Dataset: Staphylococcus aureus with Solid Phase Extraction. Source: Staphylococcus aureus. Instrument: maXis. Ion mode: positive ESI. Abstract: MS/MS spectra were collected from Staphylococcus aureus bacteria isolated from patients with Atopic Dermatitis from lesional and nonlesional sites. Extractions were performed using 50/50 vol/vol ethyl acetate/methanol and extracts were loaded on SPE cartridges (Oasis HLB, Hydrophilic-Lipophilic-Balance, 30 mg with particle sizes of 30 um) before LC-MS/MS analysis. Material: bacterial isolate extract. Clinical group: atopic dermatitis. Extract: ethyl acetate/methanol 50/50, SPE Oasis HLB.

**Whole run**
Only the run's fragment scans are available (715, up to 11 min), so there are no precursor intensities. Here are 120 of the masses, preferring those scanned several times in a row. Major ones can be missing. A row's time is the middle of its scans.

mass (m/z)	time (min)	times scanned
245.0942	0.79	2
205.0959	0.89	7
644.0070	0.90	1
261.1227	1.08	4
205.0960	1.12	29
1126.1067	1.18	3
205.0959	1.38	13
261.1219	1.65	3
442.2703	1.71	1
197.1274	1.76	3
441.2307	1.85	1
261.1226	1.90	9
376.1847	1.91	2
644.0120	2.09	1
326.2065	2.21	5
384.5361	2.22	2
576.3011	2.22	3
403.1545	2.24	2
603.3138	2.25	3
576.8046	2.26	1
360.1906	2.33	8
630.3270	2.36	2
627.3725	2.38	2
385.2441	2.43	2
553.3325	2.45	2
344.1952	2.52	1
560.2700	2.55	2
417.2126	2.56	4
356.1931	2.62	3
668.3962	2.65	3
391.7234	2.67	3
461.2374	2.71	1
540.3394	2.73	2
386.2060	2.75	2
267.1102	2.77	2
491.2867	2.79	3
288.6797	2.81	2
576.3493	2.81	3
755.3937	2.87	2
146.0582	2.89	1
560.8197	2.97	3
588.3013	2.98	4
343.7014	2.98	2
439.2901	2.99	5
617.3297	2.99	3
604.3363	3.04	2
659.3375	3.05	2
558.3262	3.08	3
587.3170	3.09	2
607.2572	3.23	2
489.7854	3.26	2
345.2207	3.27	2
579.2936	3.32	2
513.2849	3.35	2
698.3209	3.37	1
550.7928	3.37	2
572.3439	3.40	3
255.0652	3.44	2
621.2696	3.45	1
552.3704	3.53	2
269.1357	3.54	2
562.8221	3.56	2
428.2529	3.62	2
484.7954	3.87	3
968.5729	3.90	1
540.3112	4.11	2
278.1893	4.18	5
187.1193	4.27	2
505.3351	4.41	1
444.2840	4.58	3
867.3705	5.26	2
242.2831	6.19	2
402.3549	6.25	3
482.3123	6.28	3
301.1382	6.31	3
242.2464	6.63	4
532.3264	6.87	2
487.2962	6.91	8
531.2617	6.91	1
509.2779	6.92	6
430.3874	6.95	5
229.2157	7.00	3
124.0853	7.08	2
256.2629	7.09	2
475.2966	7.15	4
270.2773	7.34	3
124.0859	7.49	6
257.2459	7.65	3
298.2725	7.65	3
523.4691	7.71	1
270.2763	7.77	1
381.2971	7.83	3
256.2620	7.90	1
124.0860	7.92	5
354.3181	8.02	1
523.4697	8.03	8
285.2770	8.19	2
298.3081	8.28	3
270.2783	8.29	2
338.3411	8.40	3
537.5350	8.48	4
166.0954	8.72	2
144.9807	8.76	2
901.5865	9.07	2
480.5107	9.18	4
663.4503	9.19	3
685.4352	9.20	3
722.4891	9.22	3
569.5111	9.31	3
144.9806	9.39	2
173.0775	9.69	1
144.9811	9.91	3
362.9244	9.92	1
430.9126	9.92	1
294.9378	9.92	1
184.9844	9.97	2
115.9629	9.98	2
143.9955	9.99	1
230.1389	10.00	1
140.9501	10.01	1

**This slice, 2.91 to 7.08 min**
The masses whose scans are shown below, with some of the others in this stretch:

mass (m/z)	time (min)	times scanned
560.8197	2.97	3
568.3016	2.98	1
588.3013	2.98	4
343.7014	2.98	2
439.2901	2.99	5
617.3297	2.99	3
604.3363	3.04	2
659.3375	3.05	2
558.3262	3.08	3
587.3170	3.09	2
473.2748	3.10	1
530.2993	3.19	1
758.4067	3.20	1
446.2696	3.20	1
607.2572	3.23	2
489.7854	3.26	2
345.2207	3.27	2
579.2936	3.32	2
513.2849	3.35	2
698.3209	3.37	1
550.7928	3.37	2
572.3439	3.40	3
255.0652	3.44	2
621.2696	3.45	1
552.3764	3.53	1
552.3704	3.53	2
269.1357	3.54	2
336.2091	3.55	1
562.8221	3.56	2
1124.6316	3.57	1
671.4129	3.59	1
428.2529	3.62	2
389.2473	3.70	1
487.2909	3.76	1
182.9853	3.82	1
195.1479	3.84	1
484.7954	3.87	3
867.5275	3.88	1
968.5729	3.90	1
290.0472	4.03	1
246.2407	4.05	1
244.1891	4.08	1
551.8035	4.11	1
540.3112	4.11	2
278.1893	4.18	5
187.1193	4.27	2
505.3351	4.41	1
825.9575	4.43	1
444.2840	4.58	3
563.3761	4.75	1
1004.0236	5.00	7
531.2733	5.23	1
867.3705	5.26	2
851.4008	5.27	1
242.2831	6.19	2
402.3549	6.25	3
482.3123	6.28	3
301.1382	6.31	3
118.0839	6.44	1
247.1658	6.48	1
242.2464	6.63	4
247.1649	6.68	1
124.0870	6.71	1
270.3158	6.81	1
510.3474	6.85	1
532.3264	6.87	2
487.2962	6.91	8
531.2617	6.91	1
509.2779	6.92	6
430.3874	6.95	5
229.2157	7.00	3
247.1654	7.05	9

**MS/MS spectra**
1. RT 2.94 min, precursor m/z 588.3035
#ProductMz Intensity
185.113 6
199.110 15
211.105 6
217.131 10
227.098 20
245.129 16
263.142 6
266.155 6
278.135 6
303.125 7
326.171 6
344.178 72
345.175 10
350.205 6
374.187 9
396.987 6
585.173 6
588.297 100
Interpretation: C29H42N5O8+; most likely C29H41N5O8 as [M+H]+. No structure assigned. A better scan would help confirm this. Confidence 0.89.
Fragment ions:
- 588.297: precursor
- 345.175: C14H25N4O6+
- 303.125: C18H15N4O+
- 266.155: C18H20NO+
- 263.142: C19H19O+
- 227.098: C5H15N4O6+
- 199.110: C14H15O+

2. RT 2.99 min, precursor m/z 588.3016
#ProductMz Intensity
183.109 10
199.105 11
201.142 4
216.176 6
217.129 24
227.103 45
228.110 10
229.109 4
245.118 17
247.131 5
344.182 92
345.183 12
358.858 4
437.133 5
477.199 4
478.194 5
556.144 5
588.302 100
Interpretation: C29H42N5O8+; most likely C29H41N5O8 as [M+H]+. No structure assigned. Confidence 0.89.
Structure candidates for C29H41N5O8 [M+H]+, most likely first:
- 0.08 CC(C)C(NC(=O)C(CCC(=O)O)NC(=O)C1CCCN1C(=O)C(Cc1ccccc1)NC(=O)C1CCCN1)C(=O)O (in silico)
- 0.03 CC(C)C(NC(=O)C(CCC(=O)O)NC(=O)C1CCCN1C(=O)C1CCCN1C(=O)C(N)Cc1ccccc1)C(=O)O (in silico)
- 0.89 something else
Fragment ions:
- 588.302: precursor
- 227.103: C10H15N2O4+
- 217.129: C8H17N4O3+
- 183.109: C4H15N4O4+

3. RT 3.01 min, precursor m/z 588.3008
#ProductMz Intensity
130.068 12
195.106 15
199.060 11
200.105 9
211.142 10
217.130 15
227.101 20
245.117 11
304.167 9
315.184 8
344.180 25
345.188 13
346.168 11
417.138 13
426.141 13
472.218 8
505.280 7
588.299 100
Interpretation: C29H42N5O8+; most likely C29H41N5O8 as [M+H]+. No structure assigned. A better scan would help confirm this. Confidence 0.89.
Fragment ions:
- 588.299: precursor
- 417.138: C19H21N4O7+ (loss of C10H21NO)
- 346.168: C13H24N5O6+
- 245.117: C15H17O3+
- 227.101: C10H15N2O4+
- 195.106: C5H15N4O4+

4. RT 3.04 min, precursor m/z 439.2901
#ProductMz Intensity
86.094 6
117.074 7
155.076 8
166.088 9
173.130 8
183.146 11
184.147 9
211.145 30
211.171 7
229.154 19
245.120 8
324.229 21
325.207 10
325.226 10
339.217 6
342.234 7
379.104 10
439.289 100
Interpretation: C22H39N4O5+; most likely C22H38N4O5 as [M+H]+. No structure assigned. Confidence 0.93. Class: Polypeptides. A better scan would help confirm this.
Structure candidates for C22H38N4O5 [M+H]+, most likely first:
- 0.06 CCC(C)C(N)C(=O)N1CCCC1C(=O)NC(CC(C)C)C(=O)N1CCCC1C(=O)O (in silico)
- 0.06 CC(C)CC(N)C(=O)N1CCCC1C(=O)NC(CC(C)C)C(=O)N1CCCC1C(=O)O (in silico)
- 0.04 CCC(C)C(NC(=O)C1CCCN1C(=O)C(N)CC(C)C)C(=O)N1CCCC1C(=O)O (in silico)
- 0.84 something else
Fragment ions:
- 439.289: precursor
- 342.234: C17H32N3O4+ (loss of C5H7NO)
- 325.226: C21H29N2O+
- 325.207: C17H29N2O4+ (loss of C5H10N2O)
- 324.229: C17H30N3O3+ (loss of C5H9NO2)
- 229.154: C11H21N2O3+
- 211.171: C13H23O2+
- 173.130: C13H17+

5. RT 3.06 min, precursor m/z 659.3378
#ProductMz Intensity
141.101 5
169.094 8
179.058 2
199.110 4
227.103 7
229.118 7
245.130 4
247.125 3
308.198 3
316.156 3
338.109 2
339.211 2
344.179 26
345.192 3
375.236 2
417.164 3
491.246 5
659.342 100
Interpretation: C32H47N6O9+; most likely C32H46N6O9 as [M+H]+. No structure assigned. Confidence 0.93. Class: Carboxylic acids and derivatives. A better scan would help confirm this.
Structure candidates for C32H46N6O9 [M+H]+, most likely first:
- 0.21 CC(N)C(=O)N1CCCC1C(=O)NC(Cc1ccccc1)C(=O)N1CCCC1C(=O)NC(CCC(=O)O)C(=O)NC(C(=O)O)C(C)C (in silico)
- 0.79 something else
Fragment ions:
- 659.342: precursor
- 247.125: C17H15N2+
- 199.110: C14H15O+
- 179.058: C12H7N2+
- 141.101: C7H13N2O+

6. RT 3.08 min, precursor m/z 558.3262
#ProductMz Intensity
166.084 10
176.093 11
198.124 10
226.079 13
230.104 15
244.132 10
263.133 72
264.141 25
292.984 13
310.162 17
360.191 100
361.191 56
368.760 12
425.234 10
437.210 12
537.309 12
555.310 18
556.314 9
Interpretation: Tentative composition C29H44N5O6+. Confidence 0.58.
Fragment ions:
- 360.191: C19H26N3O4+ (loss of C10H18N2O2)
- 264.141: C11H22NO6+
- 263.133: C9H19N4O5+
- 244.132: C15H18NO2+
- 198.124: C9H16N3O2+

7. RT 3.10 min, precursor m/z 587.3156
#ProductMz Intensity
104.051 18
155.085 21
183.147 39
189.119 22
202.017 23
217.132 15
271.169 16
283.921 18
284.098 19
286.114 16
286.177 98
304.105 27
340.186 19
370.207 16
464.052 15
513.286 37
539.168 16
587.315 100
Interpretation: C29H43N6O7+; most likely C29H42N6O7 as [M+H]+. No structure assigned. Confidence 0.89. Class: Polypeptides. A better scan would help confirm this.
Structure candidates for C29H42N6O7 [M+H]+, most likely first:
- 0.10 CC(C)CC(NC(=O)C1CCCN1C(=O)C(Cc1ccccc1)NC(=O)C1CCCN1C(=O)CN)C(=O)NCC(=O)O (in silico)
- 0.05 CCC(C)C(NC(=O)C1CCCN1C(=O)C(Cc1ccccc1)NC(=O)C1CCCN1C(=O)CN)C(=O)NCC(=O)O (in silico)
- 0.85 something else
Fragment ions:
- 587.315: precursor
- 513.286: C26H37N6O5+ (loss of C3H6O2)
- 284.098: C10H14N5O5+
- 217.132: C13H17N2O+
- 155.085: C12H11+

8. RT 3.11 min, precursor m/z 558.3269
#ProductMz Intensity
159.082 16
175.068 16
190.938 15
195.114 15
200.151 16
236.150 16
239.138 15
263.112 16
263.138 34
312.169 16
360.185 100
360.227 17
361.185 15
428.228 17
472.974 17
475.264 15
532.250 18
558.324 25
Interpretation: Tentatively CC(C)C(N)C(=O)NC(C(=O)N1CCCC1C(=O)N1CCCC1C(=O)NC(Cc1ccccc1)C(=O)O)C(C)C or a related isomer (C29H43N5O6, [M+H]+). Confidence 0.62. Class: Polypeptides. A better scan would help confirm this.
Fragment ions:
- 558.324: precursor
- 475.264: C28H35N4O3+
- 360.185: C14H26N5O6+ (loss of C15H18)
- 312.169: C18H22N3O2+
- 263.138: C14H19N2O3+
- 263.112: C12H15N4O3+
- 239.138: C12H19N2O3+
- 195.114: C10H15N2O2+

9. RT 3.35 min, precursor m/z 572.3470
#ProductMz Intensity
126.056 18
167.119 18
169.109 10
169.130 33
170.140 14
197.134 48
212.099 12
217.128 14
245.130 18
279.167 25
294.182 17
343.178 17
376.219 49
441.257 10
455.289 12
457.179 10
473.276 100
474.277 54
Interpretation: C30H46N5O6+; most likely C30H45N5O6 as [M+H]+. No structure assigned. A better scan would help confirm this. Confidence 0.73.
Structure candidates for C30H45N5O6 [M+H]+, most likely first:
- 0.22 CC(C)CC(NC(=O)C(Cc1ccccc1)NC(=O)C1CCCN1C(=O)C1CCCN1C(=O)C(N)C(C)C)C(=O)O
- 0.78 something else
Fragment ions:
- 474.277: C29H36N3O3+
- 473.276: C25H37N4O5+ (loss of C5H9NO)
- 343.178: C18H23N4O3+
- 217.128: C8H17N4O3+
- 197.134: C15H17+
- 170.140: C7H16N5+
- 167.119: C9H15N2O+
- 126.056: C6H8NO2+

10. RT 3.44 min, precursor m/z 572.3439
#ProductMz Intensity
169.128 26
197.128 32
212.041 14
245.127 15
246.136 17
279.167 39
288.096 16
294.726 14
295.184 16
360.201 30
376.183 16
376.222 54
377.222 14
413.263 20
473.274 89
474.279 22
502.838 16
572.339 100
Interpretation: C30H46N5O6+; most likely C30H45N5O6 as [M+H]+. No structure assigned. Confidence 0.93. Class: Polypeptides. A better scan would help confirm this.
Structure candidates for C30H45N5O6 [M+H]+, most likely first:
- 0.40 CC(C)CC(NC(=O)C(Cc1ccccc1)NC(=O)C1CCCN1C(=O)C1CCCN1C(=O)C(N)C(C)C)C(=O)O
- 0.03 CCC(C)C(NC(=O)C(Cc1ccccc1)NC(=O)C1CCCN1C(=O)C1CCCN1C(=O)C(N)C(C)C)C(=O)O (in silico)
- 0.57 something else
Fragment ions:
- 572.339: precursor
- 473.274: C25H37N4O5+ (loss of C5H9NO)
- 376.183: C19H26N3O5+ (loss of C11H20N2O)
- 360.201: C18H26N5O3+
- 295.184: C12H27N2O6+
- 246.136: C12H16N5O+
- 245.127: C14H17N2O2+
- 212.041: C6H6N5O4+
- 197.128: C10H17N2O2+

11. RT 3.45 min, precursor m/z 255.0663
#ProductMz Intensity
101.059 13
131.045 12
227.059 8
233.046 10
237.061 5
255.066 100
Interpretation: The ion is C15H11O4+. A better scan would help confirm this.

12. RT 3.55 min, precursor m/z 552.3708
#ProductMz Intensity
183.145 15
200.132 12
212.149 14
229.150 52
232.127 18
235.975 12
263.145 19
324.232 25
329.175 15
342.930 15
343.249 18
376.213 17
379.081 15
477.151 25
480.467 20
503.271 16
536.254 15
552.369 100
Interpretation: Tentative composition C28H50N5O6+. A better scan would help confirm this.

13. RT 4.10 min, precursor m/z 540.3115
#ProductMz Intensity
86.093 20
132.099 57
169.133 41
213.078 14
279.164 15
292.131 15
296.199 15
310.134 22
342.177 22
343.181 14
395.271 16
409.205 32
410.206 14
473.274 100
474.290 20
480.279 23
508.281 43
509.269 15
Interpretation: Losses from the precursor: CH5N to 509.269, CH4O to 508.281.

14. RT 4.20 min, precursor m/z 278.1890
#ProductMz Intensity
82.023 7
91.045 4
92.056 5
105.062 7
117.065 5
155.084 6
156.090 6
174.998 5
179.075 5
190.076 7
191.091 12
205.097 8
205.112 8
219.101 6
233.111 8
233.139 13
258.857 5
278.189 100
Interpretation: The ion is C20H24N+. A better scan would help confirm this.

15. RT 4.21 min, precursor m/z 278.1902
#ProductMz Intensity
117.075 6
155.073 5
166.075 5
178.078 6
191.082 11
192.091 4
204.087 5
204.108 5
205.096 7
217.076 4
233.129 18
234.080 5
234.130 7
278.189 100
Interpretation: Tentative composition C20H24N+.

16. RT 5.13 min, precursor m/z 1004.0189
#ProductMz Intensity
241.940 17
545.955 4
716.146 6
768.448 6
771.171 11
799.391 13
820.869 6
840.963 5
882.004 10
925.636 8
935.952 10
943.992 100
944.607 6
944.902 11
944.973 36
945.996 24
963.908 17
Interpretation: Losses from the precursor: C2H4O2 to 943.992, C5H8 to 935.952.

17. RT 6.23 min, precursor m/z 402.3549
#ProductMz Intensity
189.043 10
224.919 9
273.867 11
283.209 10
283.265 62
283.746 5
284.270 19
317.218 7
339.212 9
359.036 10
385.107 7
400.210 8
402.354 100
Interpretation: The ion is C23H48NO4+. A better scan would help confirm this.

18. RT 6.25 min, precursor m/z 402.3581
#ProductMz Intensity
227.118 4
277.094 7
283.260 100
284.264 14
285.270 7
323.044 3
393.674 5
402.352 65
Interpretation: Tentative composition C23H48NO4+. A better scan would help confirm this. Confidence 0.82.
Fragment ions:
- 402.352: precursor
- 283.260: C18H35O2+ (loss of C5H13NO2)

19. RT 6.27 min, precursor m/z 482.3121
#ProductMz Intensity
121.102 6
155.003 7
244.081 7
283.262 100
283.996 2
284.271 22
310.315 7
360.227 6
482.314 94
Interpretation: Small ions: 121.102 C9H13+. Ranked ion formulas (unconfirmed): C23H48NO7S+ 0.09.

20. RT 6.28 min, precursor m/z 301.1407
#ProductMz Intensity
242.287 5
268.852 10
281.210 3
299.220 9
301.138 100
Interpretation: Tentative composition C16H22NaO4+. A better scan would help confirm this.

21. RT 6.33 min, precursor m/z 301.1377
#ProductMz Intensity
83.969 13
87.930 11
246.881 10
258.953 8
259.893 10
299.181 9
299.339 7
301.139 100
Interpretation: Tentative composition C16H22NaO4+. A better scan would help confirm this.

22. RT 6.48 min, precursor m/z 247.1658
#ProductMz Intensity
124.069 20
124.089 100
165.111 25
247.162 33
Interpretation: Tentative composition C12H19N6+. A better scan would help confirm this. Much of the strong signal is not assigned to this ion.

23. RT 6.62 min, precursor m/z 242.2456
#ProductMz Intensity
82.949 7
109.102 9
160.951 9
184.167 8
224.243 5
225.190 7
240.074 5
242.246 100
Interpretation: Tentative composition C15H32NO+. A better scan would help confirm this.

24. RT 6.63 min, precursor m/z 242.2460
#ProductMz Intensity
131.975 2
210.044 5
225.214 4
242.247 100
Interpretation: Tentative composition C15H32NO+. A better scan would help confirm this.

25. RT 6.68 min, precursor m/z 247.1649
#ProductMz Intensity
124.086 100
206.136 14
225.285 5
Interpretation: Tentative composition C12H19N6+. A better scan would help confirm this. Confidence 0.86.
Fragment ions:
- 124.086: C6H10N3+ (loss of C6H9N3)

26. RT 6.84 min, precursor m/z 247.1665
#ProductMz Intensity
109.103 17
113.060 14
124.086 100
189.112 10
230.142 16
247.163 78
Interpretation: Tentative composition C12H19N6+. A better scan would help confirm this. Confidence 0.89.
Fragment ions:
- 247.163: precursor
- 230.142: C12H16N5+ (loss of NH3)
- 189.112: C10H13N4+ (loss of C2H6N2)
- 124.086: C6H10N3+ (loss of C6H9N3)

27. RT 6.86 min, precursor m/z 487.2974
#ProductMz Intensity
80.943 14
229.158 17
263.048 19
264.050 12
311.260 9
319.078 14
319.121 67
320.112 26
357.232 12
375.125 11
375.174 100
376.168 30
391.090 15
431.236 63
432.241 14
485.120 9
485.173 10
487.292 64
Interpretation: [M+H]+ of C29H43O4P; best candidate, uncertain: CC(C)(C)c1cc2c(c(C(C)(C)C)c1)OP(=O)(O)Oc1c(cc(C(C)(C)C)cc1C(C)(C)C)C2. Confidence 0.51. Class: Organic phosphoric acids and derivatives. A better scan would help confirm this.
Structure candidates for C29H43O4P [M+H]+, most likely first:
- 0.51 CC(C)(C)c1cc2c(c(C(C)(C)C)c1)OP(=O)(O)Oc1c(cc(C(C)(C)C)cc1C(C)(C)C)C2
- 0.03 COP1(=O)Oc2c(cc(C(C)(C)C)cc2C(C)(C)C)-c2cc(C(C)(C)C)cc(C(C)(C)C)c2O1
- 0.03 CC(C)(C)c1cc(C(C)(C)C)c2cc1Cc1cc(c(C(C)(C)C)cc1C(C)(C)C)OP(=O)(O)O2
- 0.43 something else
Fragment ions:
- 487.292: precursor
- 431.236: C25H36O4P+ (loss of C4H8)
- 375.174: C21H28O4P+ (loss of C8H16)
- 229.158: C16H21O+

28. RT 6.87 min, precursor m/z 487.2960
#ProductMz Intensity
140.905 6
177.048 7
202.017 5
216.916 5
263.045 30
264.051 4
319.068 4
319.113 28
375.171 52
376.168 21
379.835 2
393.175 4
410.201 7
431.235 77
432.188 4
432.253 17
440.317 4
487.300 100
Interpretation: Tentative composition C29H44O4P+. A better scan would help confirm this. Confidence 0.76.
Structure candidates for C29H43O4P [M+H]+, most likely first:
- 0.31 CC(C)(C)c1cc2c(c(C(C)(C)C)c1)OP(=O)(O)Oc1c(cc(C(C)(C)C)cc1C(C)(C)C)C2
- 0.69 something else
Fragment ions:
- 487.300: precursor
- 431.235: C25H36O4P+ (loss of C4H8)
- 375.171: C21H28O4P+ (loss of C8H16)
- 263.045: C13H12O4P+

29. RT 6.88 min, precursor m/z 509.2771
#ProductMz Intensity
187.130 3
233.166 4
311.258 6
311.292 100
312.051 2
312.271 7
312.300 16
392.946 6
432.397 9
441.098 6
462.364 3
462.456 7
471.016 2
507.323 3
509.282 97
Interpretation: Appears at about the same time as scan 27, and the two masses fit one molecule, C29H43O4P, as [M+H]+ there and [M+Na]+ here. The ion is then C29H43NaO4P+.

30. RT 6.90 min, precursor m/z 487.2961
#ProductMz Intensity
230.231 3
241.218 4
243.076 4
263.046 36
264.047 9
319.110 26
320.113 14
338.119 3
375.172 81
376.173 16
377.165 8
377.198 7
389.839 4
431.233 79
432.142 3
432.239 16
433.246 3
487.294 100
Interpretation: [M+H]+ of C29H43O4P; best candidate, uncertain: CC(C)(C)c1cc2c(c(C(C)(C)C)c1)OP(=O)(O)Oc1c(cc(C(C)(C)C)cc1C(C)(C)C)C2. Confidence 0.55. Class: Organic phosphoric acids and derivatives.
Structure candidates for C29H43O4P [M+H]+, most likely first:
- 0.55 CC(C)(C)c1cc2c(c(C(C)(C)C)c1)OP(=O)(O)Oc1c(cc(C(C)(C)C)cc1C(C)(C)C)C2
- 0.03 COP1(=O)Oc2c(cc(C(C)(C)C)cc2C(C)(C)C)-c2cc(C(C)(C)C)cc(C(C)(C)C)c2O1
- 0.03 CC(C)(C)c1cc(C(C)(C)C)c2cc1Cc1cc(c(C(C)(C)C)cc1C(C)(C)C)OP(=O)(O)O2
- 0.39 something else
Fragment ions:
- 487.294: precursor
- 431.233: C25H36O4P+ (loss of C4H8)
- 375.172: C21H28O4P+ (loss of C8H16)
- 319.110: C17H20O4P+ (loss of C12H24)
- 243.076: C11H16O4P+

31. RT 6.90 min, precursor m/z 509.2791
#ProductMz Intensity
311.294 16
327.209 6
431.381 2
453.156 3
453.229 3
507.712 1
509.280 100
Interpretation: Appears at about the same time as scan 27, and the two masses fit one molecule, C29H43O4P, as [M+H]+ there and [M+Na]+ here. The ion is then C29H43NaO4P+.

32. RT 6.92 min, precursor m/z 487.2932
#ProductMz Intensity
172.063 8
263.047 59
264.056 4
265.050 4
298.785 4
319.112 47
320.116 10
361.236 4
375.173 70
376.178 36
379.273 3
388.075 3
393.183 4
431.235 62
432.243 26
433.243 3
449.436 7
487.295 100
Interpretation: [M+H]+ of C29H43O4P; best candidate, uncertain: CC(C)(C)c1cc2c(c(C(C)(C)C)c1)OP(=O)(O)Oc1c(cc(C(C)(C)C)cc1C(C)(C)C)C2. Confidence 0.51. Class: Organic phosphoric acids and derivatives.
Structure candidates for C29H43O4P [M+H]+, most likely first:
- 0.51 CC(C)(C)c1cc2c(c(C(C)(C)C)c1)OP(=O)(O)Oc1c(cc(C(C)(C)C)cc1C(C)(C)C)C2
- 0.04 CC(C)(C)c1ccc2c(C(C)(C)C)c1Cc1c(C(C)(C)C)ccc(c1C(C)(C)C)OP(=O)(O)O2
- 0.04 COP1(=O)Oc2c(cc(C(C)(C)C)cc2C(C)(C)C)-c2cc(C(C)(C)C)cc(C(C)(C)C)c2O1
- 0.04 CC(C)(C)c1cc2c(c(C(C)(C)C)c1)Cc1c(cc(C(C)(C)C)cc1C(C)(C)C)OP(=O)(O)O2
- 0.37 something else
Fragment ions:
- 487.295: precursor
- 431.235: C25H36O4P+ (loss of C4H8)
- 375.173: C21H28O4P+ (loss of C8H16)

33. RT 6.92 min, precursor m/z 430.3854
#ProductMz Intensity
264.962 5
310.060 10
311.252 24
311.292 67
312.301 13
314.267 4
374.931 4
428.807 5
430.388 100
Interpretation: Tentative composition C25H52NO4+. A better scan would help confirm this. Confidence 0.72.
Fragment ions:
- 430.388: precursor
- 314.267: C18H36NO3+ (loss of C7H16O)
- 311.292: C20H39O2+ (loss of C5H13NO2)

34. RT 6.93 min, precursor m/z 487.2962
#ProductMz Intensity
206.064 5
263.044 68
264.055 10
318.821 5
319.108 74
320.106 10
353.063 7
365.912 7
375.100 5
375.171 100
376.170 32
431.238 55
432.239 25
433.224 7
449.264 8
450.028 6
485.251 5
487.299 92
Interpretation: [M+H]+ of C29H43O4P; best candidate, uncertain: CC(C)(C)c1cc2c(c(C(C)(C)C)c1)OP(=O)(O)Oc1c(cc(C(C)(C)C)cc1C(C)(C)C)C2. Confidence 0.55. Class: Organic phosphoric acids and derivatives.
Structure candidates for C29H43O4P [M+H]+, most likely first:
- 0.55 CC(C)(C)c1cc2c(c(C(C)(C)C)c1)OP(=O)(O)Oc1c(cc(C(C)(C)C)cc1C(C)(C)C)C2
- 0.03 COP1(=O)Oc2c(cc(C(C)(C)C)cc2C(C)(C)C)-c2cc(C(C)(C)C)cc(C(C)(C)C)c2O1
- 0.03 CC(C)(C)c1cc(C(C)(C)C)c2cc1Cc1cc(c(C(C)(C)C)cc1C(C)(C)C)OP(=O)(O)O2
- 0.39 something else
Fragment ions:
- 487.299: precursor
- 375.171: C21H28O4P+ (loss of C8H16)
- 319.108: C17H20O4P+ (loss of C12H24)
- 263.044: C13H12O4P+

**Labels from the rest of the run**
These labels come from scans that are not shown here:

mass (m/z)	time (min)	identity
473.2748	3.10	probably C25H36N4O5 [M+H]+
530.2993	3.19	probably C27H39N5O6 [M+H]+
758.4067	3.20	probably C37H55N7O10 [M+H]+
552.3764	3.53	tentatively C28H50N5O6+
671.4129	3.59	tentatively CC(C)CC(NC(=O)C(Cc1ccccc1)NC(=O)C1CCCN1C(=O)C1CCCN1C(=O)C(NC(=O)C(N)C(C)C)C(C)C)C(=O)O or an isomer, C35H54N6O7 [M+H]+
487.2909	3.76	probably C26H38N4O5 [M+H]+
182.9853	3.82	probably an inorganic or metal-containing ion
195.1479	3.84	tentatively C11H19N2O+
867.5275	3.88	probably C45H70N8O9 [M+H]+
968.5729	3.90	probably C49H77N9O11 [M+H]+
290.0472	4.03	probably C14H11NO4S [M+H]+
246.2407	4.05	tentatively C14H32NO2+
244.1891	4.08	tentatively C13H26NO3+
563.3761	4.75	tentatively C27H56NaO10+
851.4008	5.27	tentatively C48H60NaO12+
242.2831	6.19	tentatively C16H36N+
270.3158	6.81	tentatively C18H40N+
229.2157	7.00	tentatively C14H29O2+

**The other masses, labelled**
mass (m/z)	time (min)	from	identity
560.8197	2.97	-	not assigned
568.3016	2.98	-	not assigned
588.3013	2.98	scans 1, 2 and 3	probably C29H41N5O8 [M+H]+
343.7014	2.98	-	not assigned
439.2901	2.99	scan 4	probably C22H38N4O5 [M+H]+
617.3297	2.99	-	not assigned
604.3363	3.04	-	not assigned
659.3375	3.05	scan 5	probably C32H46N6O9 [M+H]+
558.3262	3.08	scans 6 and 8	tentatively CC(C)C(N)C(=O)NC(C(=O)N1CCCC1C(=O)N1CCCC1C(=O)NC(Cc1ccccc1)C(=O)O)C(C)C or an isomer, C29H43N5O6 [M+H]+
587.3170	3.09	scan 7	probably C29H42N6O7 [M+H]+
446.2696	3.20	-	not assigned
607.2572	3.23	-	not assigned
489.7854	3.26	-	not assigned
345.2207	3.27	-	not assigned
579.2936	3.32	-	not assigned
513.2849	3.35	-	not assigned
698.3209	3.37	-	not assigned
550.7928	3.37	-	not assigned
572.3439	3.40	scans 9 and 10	probably C30H45N5O6 [M+H]+
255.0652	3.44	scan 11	probably C15H11O4+
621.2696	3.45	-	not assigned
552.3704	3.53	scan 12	tentatively C28H50N5O6+
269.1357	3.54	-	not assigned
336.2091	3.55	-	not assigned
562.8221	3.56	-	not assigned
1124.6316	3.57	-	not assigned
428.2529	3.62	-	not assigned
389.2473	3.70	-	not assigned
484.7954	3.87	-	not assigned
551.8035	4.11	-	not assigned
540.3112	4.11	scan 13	not assigned
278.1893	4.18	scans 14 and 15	probably C20H24N+
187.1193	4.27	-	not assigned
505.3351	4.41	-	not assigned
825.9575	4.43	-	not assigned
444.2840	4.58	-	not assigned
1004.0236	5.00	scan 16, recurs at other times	not assigned (perhaps background, or a peak's tail)
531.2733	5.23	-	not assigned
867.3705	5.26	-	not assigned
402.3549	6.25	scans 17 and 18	probably C23H48NO4+
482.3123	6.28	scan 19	not assigned
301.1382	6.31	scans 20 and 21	tentatively C16H22NaO4+
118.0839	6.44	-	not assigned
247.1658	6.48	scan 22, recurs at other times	tentatively C12H19N6+ (the spectrum may be mixed) (perhaps background, or a peak's tail)
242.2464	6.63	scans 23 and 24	tentatively C15H32NO+
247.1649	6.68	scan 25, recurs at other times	tentatively C12H19N6+ (perhaps background, or a peak's tail)
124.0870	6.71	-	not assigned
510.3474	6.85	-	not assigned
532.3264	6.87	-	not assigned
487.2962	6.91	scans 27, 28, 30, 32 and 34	tentatively CC(C)(C)c1cc2c(c(C(C)(C)C)c1)OP(=O)(O)Oc1c(cc(C(C)(C)C)cc1C(C)(C)C)C2, C29H43O4P [M+H]+, usually a lab contaminant
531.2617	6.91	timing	probably [M+2Na-H]+ of the molecule that gives 487.2962 (C29H43O4P), usually a lab contaminant
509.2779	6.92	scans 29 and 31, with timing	probably [M+Na]+ of the molecule that gives 487.2962 (C29H43O4P), usually a lab contaminant
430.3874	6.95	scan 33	tentatively C25H52NO4+
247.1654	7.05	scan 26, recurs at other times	tentatively C12H19N6+ (perhaps background, or a peak's tail)

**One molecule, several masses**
- At 6.91 min, 3 masses probably come from one molecule, tentatively CC(C)(C)c1cc2c(c(C(C)(C)C)c1)OP(=O)(O)Oc1c(cc(C(C)(C)C)cc1C(C)(C)C)C2 (C29H43O4P), usually a lab contaminant: 487.2962 [M+H]+, 509.2779 [M+Na]+ and 531.2617 [M+2Na-H]+.